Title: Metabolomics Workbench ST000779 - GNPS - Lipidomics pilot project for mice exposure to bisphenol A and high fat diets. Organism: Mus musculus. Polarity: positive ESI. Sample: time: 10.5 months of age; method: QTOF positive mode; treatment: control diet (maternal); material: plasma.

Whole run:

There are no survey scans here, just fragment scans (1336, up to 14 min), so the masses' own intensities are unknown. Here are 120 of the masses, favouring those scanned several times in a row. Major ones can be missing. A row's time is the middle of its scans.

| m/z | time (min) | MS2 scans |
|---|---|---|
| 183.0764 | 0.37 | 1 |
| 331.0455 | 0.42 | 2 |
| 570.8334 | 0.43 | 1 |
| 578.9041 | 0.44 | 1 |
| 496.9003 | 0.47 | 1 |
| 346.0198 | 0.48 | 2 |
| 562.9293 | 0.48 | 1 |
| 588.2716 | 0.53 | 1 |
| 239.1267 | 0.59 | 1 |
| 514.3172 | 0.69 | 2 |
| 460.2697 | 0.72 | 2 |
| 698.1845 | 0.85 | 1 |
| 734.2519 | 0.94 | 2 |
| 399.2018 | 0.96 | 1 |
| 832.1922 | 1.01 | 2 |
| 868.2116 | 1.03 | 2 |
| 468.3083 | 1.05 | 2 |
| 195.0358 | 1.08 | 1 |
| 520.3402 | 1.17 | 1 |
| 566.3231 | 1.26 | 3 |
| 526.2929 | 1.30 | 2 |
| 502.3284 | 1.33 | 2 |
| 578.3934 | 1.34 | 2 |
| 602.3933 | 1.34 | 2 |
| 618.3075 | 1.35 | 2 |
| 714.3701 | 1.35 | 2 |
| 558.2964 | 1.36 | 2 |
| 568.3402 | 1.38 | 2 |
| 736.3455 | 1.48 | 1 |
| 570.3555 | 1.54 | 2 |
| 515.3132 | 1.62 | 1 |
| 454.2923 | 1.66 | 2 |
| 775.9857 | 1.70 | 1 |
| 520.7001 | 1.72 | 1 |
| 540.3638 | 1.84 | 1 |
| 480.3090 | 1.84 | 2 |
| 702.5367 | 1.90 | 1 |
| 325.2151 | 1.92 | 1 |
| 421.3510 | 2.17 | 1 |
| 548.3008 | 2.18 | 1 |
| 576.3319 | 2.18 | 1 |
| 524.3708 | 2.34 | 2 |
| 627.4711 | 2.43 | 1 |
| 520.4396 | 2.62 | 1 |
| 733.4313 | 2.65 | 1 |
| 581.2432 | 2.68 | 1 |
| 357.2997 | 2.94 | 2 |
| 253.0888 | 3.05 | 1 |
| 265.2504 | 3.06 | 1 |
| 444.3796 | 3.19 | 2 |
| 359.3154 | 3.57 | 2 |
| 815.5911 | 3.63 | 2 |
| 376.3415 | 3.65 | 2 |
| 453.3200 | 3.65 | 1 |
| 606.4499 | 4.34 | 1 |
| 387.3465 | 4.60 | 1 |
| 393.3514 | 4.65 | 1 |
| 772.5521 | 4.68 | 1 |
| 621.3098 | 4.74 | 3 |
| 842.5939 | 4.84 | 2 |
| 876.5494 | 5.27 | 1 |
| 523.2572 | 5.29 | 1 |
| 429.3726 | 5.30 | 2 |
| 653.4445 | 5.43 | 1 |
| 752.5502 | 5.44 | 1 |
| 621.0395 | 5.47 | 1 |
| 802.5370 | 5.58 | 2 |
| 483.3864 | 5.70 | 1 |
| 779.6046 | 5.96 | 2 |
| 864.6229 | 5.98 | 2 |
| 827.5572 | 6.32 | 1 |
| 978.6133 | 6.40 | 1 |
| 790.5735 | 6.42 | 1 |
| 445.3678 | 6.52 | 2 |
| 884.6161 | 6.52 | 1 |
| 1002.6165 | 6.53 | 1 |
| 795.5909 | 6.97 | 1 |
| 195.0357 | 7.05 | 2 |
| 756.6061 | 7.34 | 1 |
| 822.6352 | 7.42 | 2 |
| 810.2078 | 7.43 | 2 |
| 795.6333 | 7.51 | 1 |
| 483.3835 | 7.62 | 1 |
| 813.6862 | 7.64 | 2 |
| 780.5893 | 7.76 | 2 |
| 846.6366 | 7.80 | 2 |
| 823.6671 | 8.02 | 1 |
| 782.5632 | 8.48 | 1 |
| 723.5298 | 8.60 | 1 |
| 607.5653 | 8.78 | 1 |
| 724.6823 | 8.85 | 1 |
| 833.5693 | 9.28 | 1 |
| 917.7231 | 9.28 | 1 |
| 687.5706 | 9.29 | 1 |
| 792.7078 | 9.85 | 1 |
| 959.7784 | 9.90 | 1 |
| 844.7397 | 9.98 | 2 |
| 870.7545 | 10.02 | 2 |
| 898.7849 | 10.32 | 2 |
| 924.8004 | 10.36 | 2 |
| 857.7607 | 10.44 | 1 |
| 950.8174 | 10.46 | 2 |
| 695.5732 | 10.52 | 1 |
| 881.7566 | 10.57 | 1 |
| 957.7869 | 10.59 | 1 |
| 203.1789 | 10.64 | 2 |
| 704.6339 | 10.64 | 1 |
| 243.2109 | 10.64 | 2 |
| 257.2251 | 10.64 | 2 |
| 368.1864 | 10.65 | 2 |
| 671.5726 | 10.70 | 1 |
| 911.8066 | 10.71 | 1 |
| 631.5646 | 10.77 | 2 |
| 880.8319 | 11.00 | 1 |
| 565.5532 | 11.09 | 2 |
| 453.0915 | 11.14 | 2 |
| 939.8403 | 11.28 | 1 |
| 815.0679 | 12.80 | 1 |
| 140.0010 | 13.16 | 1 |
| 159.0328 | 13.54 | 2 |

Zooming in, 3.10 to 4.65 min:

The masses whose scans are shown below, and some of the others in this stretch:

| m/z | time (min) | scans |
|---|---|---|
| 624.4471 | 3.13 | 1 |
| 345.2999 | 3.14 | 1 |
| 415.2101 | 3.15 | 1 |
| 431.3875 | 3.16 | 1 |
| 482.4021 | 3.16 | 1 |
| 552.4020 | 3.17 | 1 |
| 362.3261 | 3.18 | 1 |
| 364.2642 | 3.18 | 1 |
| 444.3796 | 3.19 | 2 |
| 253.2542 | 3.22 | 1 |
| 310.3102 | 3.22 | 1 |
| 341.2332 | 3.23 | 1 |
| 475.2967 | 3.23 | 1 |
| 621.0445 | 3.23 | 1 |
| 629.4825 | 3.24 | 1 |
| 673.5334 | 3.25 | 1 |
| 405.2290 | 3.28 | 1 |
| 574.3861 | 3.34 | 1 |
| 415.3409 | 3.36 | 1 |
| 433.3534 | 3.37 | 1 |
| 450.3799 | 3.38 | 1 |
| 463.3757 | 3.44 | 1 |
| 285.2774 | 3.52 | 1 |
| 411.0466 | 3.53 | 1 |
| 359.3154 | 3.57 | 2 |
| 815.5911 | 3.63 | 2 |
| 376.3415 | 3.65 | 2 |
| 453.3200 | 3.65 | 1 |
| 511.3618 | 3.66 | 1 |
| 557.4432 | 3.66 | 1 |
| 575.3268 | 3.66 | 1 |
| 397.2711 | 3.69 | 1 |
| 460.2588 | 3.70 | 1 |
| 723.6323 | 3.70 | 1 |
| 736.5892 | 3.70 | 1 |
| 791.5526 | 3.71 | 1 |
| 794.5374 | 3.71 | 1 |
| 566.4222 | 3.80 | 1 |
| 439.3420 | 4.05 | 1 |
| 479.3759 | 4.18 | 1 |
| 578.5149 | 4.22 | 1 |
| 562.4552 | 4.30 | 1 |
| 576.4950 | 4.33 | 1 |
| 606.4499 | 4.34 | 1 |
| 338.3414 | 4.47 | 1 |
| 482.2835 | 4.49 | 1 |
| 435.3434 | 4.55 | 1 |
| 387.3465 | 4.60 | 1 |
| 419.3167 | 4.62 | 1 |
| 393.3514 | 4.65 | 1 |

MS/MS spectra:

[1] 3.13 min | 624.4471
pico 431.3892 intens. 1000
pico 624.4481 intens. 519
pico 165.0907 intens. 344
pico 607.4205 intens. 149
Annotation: C35H62NO8+; most likely C35H58O8 as [M+NH4]+. No structure assigned.
Possible structures for C35H58O8 [M+NH4]+ (probability): 0.23 Cc1c(C)c2c(c(C)c1OC1OC(C(=O)O)C(O)C(O)C1O)CCC(C)(CCCC(C)CCCC(C)CCCC(C)C)O2 (in silico) | 0.77 none of these
Annotated peaks: 624.4481 C35H62NO8+ precursor | 607.4205 C35H59O8+ (NH3 lost) | 431.3892 C29H51O2+ | 165.0907 C10H13O2+

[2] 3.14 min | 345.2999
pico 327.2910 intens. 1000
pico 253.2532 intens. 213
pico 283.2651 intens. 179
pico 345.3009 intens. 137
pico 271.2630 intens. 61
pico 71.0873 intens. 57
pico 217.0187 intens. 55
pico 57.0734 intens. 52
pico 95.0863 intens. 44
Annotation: Ion formula C20H41O4+; adduct and structure open. Likely class: Glycerolipids.
Annotated peaks: 345.3009 C20H41O4+ precursor | 327.2910 C20H39O3+ (H2O lost) | 283.2651 C18H35O2+ (C2H6O2 lost) | 271.2630 C17H35O2+ (C3H6O2 lost) | 253.2532 C17H33O+ (C3H8O3 lost) | 95.0863 C7H11+

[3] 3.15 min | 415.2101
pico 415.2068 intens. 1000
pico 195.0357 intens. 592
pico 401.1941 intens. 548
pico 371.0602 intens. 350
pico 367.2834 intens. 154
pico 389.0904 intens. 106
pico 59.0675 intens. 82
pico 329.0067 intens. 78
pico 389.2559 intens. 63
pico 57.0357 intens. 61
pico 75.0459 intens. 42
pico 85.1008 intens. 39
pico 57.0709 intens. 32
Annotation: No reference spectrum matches. Formula: undetermined. Fragments with one fitting formula: 85.1008 C6H13+, 57.0709 C4H9+.

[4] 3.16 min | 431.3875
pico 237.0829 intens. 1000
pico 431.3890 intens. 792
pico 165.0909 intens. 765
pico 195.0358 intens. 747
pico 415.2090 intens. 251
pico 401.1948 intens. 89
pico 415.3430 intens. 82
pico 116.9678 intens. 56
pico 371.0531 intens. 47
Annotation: Ion formula probably C29H51O2+. Much of the strong signal is not assigned to this ion.

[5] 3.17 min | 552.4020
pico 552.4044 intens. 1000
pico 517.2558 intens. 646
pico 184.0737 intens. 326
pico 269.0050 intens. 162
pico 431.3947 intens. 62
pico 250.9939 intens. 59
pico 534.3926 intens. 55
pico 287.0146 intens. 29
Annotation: lysophosphatidylcholine; LPC 20:0; C28H58NO7P; [M+H]+. Branching and the place of the chain on the backbone are not determined.
Annotated peaks: 552.4044 C28H59NO7P+ precursor | 534.3926 C28H57NO6P+ (H2O lost) | 184.0737 C5H15NO4P+

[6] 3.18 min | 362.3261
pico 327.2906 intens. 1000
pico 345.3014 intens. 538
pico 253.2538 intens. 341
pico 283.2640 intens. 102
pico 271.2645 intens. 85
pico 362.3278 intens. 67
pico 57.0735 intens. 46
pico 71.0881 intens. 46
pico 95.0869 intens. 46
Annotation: Probably MG 17:0, C20H40O4, as [M+NH4]+.
Annotated peaks: 362.3278 C20H44NO4+ precursor | 345.3014 C20H41O4+ (NH3 lost) | 327.2906 C20H39O3+ (H2O + NH3 lost) | 283.2640 C18H35O2+ | 271.2645 C17H35O2+ (C3H9NO2 lost) | 253.2538 C17H33O+

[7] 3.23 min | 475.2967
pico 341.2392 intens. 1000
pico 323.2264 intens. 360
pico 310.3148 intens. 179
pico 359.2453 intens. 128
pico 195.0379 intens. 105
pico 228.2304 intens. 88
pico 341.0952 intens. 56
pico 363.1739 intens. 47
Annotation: Ion formula probably C28H44O4P+. The call may need more than this one scan.
Possible structures for C28H43O4P [M+H]+ (probability): 0.22 bis(2,4-ditert-butylphenyl) hydrogen phosphate, CC(C)(C)c1ccc(OP(=O)(O)Oc2ccc(C(C)(C)C)cc2C(C)(C)C)c(C(C)(C)C)c1 | 0.04 bis(3,5-ditert-butyl-4-hydroxyphenyl)phosphinic acid, CC(C)(C)c1cc(P(=O)(O)c2cc(C(C)(C)C)c(O)c(C(C)(C)C)c2)cc(C(C)(C)C)c1O | 0.03 CC(C)(C)c1cc(-c2cc(C(C)(C)C)cc(C(C)(C)C)c2OP(O)O)c(O)c(C(C)(C)C)c1 | 0.03 bis(3,5-ditert-butylphenyl) hydrogen phosphate, CC(C)(C)c1cc(OP(=O)(O)Oc2cc(C(C)(C)C)cc(C(C)(C)C)c2)cc(C(C)(C)C)c1 | 0.68 none of these
Annotated peaks: 363.1739 C20H28O4P+

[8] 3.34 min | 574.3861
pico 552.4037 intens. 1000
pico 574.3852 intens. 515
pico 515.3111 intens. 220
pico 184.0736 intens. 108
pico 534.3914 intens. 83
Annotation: Ion formula C28H58NNaO7P+; adduct and structure open. Much of the strong signal is not assigned to this ion.

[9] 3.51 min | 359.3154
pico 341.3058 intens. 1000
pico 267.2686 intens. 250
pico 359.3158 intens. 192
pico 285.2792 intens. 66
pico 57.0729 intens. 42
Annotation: Ion formula C21H43O4+; adduct and structure open. Likely class: Glycerolipids.
Annotated peaks: 359.3158 C21H43O4+ precursor | 341.3058 C21H41O3+ (H2O lost) | 285.2792 C18H37O2+ (C3H6O2 lost) | 267.2686 C18H35O+ (C3H8O3 lost)

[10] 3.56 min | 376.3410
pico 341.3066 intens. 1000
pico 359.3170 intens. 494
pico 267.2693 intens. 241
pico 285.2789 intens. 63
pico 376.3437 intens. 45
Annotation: C21H46NO4+; most likely C21H42O4 as [M+NH4]+. No structure assigned. Likely class: Glycerolipids.
Annotated peaks: 376.3437 C21H46NO4+ precursor | 359.3170 C21H43O4+ (NH3 lost) | 341.3066 C21H41O3+ (H2O + NH3 lost) | 285.2789 C18H37O2+ (C3H9NO2 lost) | 267.2693 C18H35O+

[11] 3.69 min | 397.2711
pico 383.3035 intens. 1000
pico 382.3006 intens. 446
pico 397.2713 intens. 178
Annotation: Appears at about the same time as scan 10, and the two masses fit one molecule, C21H42O4, as [M+NH4]+ there and [M+K]+ here. The ion is then C21H42KO4+.

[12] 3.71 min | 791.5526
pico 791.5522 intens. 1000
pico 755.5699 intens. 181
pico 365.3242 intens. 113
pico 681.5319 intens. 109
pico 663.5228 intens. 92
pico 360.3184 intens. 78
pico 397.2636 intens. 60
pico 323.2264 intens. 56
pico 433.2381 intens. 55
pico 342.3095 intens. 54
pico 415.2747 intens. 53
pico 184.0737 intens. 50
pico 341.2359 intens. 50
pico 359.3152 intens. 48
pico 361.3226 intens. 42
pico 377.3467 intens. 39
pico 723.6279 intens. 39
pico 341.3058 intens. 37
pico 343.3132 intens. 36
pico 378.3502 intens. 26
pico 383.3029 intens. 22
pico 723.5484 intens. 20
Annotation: Ion formula probably C41H80N2O10P+.
Annotated peaks: 791.5522 C41H80N2O10P+ precursor | 383.3029 C18H44N2O4P+ | 359.3152 C21H43O4+ | 341.3058 C21H41O3+ | 184.0737 C5H15NO4P+

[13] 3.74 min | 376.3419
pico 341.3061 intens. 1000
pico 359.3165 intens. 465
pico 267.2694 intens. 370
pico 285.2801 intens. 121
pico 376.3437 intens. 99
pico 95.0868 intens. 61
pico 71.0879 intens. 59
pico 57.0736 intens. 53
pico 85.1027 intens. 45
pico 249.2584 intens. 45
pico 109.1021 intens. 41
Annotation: C21H46NO4+; most likely C21H42O4 as [M+NH4]+. No structure assigned. Likely class: Glycerolipids.
Annotated peaks: 376.3437 C21H46NO4+ precursor | 359.3165 C21H43O4+ (NH3 lost) | 341.3061 C21H41O3+ (H2O + NH3 lost) | 285.2801 C18H37O2+ (C3H9NO2 lost) | 267.2694 C18H35O+ | 249.2584 C18H33+ | 109.1021 C8H13+

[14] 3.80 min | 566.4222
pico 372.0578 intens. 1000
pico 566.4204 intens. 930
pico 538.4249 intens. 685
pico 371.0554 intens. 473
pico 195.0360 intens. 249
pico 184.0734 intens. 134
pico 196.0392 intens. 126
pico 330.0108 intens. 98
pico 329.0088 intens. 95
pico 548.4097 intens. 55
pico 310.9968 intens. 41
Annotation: Ion formula probably C29H61NO7P+.

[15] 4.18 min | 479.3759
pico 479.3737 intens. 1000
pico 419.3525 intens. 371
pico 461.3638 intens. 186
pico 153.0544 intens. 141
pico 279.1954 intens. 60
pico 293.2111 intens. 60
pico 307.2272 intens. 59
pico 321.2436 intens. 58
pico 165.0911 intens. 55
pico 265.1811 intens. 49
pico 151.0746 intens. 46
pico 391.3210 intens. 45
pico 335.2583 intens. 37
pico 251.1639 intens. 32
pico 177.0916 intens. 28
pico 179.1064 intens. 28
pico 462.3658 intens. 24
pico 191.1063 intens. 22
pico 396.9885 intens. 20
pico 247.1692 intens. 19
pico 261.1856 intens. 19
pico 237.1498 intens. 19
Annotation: C29H51O5+; most likely C29H50O5 as [M+H]+. No structure assigned.
Annotated peaks: 479.3737 C29H51O5+ precursor | 461.3638 C29H49O4+ (H2O lost) | 419.3525 C27H47O3+ (C2H4O2 lost) | 391.3210 C25H43O3+ (C4H8O2 lost) | 335.2583 C21H35O3+ | 321.2436 C20H33O3+ | 307.2272 C19H31O3+ | 293.2111 C18H29O3+ | 279.1954 C17H27O3+ | 265.1811 C16H25O3+ | 261.1856 C17H25O2+ | 251.1639 C15H23O3+ | 247.1692 C16H23O2+ | 237.1498 C14H21O3+ | 191.1063 C12H15O2+ | 179.1064 C11H15O2+ | 177.0916 C11H13O2+ | 165.0911 C10H13O2+ | 153.0544 C8H9O3+

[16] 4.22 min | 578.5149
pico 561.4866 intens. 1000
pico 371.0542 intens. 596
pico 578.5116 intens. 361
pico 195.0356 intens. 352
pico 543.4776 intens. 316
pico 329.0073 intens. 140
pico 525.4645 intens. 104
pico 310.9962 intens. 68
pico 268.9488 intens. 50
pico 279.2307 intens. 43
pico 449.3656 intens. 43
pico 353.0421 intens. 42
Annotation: Ion formula probably C36H68NO4+.
Possible structures for C36H64O4 [M+NH4]+ (probability): 0.21 CCCCCCC1C=CC(CCCCCCCC(=O)O)C(C=CCCCCCCCC(=O)O)C1CCCCCC | 0.10 CCCCCC1C=CC(CCCCCCCCC(=O)O)C(C=CCCCCCCCCC(=O)O)C1CCCCC | 0.09 CCCCCC=CCC1C(CCCCCC)C=CC(CCCCCCCC(=O)O)C1CCCCCCCC(=O)O | 0.60 none of these
Annotated peaks: 578.5116 C36H68NO4+ precursor | 561.4866 C36H65O4+ (NH3 lost) | 543.4776 C36H63O3+ (H2O + NH3 lost) | 449.3656 C28H49O4+

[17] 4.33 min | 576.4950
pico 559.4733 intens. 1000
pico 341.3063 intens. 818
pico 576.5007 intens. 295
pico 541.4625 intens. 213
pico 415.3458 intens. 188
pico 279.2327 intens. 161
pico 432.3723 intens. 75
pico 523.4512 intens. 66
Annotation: C36H66NO4+; most likely C36H62O4 as [M+NH4]+. No structure assigned. A better scan would help confirm this.
Annotated peaks: 576.5007 C36H66NO4+ precursor | 559.4733 C36H63O4+ (NH3 lost) | 541.4625 C36H61O3+ (H2O + NH3 lost) | 523.4512 C36H59O2+ (2 H2O + NH3 lost) | 415.3458 C27H45NO2+• | 341.3063 C21H41O3+ | 279.2327 C18H31O2+

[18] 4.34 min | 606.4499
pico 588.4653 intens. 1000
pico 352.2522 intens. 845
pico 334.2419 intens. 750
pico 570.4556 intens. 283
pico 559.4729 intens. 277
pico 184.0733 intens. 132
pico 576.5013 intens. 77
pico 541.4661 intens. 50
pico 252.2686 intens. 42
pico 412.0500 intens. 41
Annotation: Ion formula probably C32H65NO7P+.

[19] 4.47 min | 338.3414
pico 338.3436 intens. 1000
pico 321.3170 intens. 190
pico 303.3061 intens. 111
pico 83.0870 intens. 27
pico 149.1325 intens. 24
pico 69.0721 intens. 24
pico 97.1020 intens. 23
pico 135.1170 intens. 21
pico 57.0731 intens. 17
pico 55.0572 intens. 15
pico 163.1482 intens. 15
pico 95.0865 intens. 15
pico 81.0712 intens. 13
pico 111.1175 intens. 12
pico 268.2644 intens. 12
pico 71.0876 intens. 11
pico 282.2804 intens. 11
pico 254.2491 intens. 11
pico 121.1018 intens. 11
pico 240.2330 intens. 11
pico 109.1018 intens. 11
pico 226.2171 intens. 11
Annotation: Ion formula C22H44NO+; adduct and structure open. Likely class: Fatty Acyls.
Annotated peaks: 338.3436 C22H44NO+ precursor | 321.3170 C22H41O+ (NH3 lost) | 303.3061 C22H39+ (H2O + NH3 lost) | 282.2804 C18H36NO+ (C4H8 lost) | 268.2644 C17H34NO+ (C5H10 lost) | 254.2491 C16H32NO+ (C6H12 lost) | 240.2330 C15H30NO+ (C7H14 lost) | 226.2171 C14H28NO+ | 163.1482 C12H19+ | 149.1325 C11H17+ | 135.1170 C10H15+ | 121.1018 C9H13+ | 111.1175 C8H15+ | 109.1018 C8H13+ | 97.1020 C7H13+ | 95.0865 C7H11+

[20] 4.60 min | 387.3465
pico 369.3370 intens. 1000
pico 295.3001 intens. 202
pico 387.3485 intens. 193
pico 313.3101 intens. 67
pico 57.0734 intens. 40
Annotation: Ion formula C23H47O4+; adduct and structure open. Likely class: Glycerolipids.
Annotated peaks: 387.3485 C23H47O4+ precursor | 369.3370 C23H45O3+ (H2O lost) | 313.3101 C20H41O2+ (C3H6O2 lost) | 295.3001 C20H39O+ (C3H8O3 lost)

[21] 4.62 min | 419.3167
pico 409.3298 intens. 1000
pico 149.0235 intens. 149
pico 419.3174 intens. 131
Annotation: Ion formula probably C26H43O4+. A better scan would help confirm this. Much of the strong signal is not assigned to this ion.

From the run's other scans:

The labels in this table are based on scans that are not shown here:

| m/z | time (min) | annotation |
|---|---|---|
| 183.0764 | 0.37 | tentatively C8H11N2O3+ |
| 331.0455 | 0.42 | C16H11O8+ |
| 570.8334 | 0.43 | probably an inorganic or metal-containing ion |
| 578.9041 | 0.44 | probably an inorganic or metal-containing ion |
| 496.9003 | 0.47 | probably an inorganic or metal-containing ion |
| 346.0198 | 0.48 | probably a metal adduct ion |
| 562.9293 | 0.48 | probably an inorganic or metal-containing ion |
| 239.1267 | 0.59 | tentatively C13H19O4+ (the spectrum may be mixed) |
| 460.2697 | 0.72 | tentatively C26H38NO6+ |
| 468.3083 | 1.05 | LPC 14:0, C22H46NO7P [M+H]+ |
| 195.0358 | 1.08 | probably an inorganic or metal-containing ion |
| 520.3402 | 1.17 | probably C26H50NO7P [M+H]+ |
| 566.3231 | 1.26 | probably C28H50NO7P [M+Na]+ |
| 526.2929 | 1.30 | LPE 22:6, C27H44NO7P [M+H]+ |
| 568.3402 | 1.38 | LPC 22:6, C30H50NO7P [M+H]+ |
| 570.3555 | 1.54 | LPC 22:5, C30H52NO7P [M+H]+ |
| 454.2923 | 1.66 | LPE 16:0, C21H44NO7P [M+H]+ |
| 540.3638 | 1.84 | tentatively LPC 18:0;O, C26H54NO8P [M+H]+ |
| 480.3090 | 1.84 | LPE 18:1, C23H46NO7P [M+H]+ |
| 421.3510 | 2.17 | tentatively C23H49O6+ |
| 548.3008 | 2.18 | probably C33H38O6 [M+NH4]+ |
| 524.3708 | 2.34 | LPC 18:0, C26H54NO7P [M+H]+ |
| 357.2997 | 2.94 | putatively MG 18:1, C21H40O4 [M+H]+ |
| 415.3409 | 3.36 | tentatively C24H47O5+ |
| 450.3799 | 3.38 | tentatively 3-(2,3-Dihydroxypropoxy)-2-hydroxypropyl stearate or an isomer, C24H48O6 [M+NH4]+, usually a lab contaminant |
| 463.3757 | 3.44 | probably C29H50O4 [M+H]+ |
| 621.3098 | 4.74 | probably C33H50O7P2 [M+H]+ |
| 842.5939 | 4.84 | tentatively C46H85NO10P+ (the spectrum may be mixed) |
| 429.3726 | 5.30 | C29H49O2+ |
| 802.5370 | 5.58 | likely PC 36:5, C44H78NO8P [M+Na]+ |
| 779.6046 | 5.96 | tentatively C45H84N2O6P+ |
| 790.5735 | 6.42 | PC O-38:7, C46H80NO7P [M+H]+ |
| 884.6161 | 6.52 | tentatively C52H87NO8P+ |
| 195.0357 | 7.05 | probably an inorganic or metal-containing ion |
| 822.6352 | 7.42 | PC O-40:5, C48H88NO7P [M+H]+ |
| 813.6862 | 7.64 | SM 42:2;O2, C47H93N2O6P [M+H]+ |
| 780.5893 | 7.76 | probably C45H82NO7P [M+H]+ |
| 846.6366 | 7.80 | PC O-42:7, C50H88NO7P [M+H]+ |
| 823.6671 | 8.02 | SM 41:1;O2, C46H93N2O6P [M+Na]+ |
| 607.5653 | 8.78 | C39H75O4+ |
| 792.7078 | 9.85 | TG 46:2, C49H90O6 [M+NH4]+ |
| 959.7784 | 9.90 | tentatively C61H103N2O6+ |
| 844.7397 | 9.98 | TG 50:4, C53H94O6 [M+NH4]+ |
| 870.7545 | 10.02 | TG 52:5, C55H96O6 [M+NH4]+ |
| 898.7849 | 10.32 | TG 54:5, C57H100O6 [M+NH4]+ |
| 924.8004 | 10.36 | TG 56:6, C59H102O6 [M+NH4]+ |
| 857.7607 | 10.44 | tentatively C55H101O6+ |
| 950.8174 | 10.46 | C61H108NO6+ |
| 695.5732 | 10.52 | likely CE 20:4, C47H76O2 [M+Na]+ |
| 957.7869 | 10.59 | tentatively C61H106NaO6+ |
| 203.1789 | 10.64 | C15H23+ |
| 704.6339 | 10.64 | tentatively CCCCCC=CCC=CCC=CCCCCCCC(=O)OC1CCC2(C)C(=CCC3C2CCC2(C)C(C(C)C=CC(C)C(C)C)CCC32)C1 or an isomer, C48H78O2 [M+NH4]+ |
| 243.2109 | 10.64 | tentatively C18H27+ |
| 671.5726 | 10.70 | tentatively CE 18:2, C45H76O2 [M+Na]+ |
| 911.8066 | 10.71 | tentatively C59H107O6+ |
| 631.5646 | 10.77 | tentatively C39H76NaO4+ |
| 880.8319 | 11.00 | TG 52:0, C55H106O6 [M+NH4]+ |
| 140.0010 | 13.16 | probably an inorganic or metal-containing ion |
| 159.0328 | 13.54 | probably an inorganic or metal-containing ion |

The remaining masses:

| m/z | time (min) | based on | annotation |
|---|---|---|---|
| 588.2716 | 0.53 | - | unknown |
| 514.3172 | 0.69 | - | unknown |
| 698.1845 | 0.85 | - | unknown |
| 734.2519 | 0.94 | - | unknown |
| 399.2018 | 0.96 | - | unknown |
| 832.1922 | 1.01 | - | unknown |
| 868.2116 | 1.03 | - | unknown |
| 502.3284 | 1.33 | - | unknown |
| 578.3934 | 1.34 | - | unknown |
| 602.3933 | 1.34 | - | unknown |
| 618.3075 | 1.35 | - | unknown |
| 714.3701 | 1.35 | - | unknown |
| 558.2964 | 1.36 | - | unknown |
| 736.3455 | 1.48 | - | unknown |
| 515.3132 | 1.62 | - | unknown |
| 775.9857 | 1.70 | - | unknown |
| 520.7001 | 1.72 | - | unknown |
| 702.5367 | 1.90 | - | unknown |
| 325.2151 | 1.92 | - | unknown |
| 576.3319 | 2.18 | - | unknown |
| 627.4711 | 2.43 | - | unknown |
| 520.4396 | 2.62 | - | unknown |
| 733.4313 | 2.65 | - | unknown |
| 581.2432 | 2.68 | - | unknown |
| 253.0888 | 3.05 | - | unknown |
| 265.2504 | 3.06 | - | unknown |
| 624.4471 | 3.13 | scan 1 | probably C35H58O8 [M+NH4]+ |
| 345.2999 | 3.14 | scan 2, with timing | probably [M+H]+ of the molecule that gives 362.3261 (likely MG 17:0) |
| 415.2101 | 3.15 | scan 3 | unknown |
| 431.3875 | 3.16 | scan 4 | tentatively C29H51O2+ (the spectrum may be mixed) |
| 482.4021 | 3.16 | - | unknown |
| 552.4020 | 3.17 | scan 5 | LPC 20:0, C28H58NO7P [M+H]+ |
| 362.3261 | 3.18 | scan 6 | likely MG 17:0, C20H40O4 [M+NH4]+ |
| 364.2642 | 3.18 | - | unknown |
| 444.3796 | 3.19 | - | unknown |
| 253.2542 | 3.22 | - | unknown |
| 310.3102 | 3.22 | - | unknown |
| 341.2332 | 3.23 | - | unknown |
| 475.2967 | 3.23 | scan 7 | tentatively C28H44O4P+ |
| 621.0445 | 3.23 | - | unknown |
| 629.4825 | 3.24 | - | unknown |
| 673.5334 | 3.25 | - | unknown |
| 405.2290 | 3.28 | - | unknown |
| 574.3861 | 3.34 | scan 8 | probably C28H58NNaO7P+ (the spectrum may be mixed) |
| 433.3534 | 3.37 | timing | probably [M+H]+ of the molecule that gives 450.3799 (C24H48O6), usually a lab contaminant |
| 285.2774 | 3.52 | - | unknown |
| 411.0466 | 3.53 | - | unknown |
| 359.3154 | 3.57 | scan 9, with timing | probably [M+H]+ of the molecule that gives 376.3415 (C21H42O4) |
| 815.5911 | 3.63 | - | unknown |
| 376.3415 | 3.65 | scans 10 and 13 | probably C21H42O4 [M+NH4]+ |
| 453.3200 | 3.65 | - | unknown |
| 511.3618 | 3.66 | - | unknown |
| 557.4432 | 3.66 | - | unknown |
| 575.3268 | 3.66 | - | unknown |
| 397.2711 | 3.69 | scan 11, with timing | probably [M+K]+ of the molecule that gives 376.3415 (C21H42O4) |
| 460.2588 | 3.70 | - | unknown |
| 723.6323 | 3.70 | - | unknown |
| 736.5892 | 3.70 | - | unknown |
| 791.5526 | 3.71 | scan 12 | tentatively C41H80N2O10P+ |
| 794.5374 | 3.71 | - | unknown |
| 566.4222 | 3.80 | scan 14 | tentatively C29H61NO7P+ |
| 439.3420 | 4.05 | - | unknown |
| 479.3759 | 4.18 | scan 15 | probably C29H50O5 [M+H]+ |
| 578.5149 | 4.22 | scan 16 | tentatively C36H68NO4+ |
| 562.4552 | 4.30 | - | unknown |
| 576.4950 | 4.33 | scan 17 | probably C36H62O4 [M+NH4]+ |
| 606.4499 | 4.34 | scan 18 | tentatively C32H65NO7P+ |
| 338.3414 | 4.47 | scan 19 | C22H44NO+ |
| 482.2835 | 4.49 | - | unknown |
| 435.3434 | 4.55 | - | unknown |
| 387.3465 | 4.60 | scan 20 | C23H47O4+ |
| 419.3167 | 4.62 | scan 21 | tentatively C26H43O4+ (the spectrum may be mixed) |
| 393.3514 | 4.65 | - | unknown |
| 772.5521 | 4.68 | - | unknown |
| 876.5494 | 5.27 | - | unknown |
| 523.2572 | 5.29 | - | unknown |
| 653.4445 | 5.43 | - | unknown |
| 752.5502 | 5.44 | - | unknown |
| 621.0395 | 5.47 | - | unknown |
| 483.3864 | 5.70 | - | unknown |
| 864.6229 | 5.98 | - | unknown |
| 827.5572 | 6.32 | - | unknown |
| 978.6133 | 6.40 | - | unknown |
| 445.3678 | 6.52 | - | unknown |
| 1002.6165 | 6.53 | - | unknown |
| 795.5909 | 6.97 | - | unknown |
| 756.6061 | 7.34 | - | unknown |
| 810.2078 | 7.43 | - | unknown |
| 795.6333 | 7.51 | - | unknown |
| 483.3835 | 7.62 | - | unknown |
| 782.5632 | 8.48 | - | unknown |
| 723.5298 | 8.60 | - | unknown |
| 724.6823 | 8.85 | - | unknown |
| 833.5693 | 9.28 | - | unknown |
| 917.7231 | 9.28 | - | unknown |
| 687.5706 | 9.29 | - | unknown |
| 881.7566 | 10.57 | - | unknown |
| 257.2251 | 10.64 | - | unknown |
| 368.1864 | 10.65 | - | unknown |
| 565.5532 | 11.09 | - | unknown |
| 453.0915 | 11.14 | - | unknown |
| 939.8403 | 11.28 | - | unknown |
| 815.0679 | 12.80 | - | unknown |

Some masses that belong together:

- At 3.18 min, 2 masses probably come from one molecule, likely MG 17:0 (C20H40O4): 362.3261 [M+NH4]+ and 345.2999 [M+H]+.
- At 3.38 min, 2 masses probably come from one molecule, tentatively 3-(2,3-Dihydroxypropoxy)-2-hydroxypropyl stearate or an isomer (C24H48O6), usually a lab contaminant: 450.3799 [M+NH4]+ and 433.3534 [M+H]+.
- At 3.65 min, 3 masses probably come from one molecule, C21H42O4: 376.3415 [M+NH4]+, 359.3154 [M+H]+ and 397.2711 [M+K]+.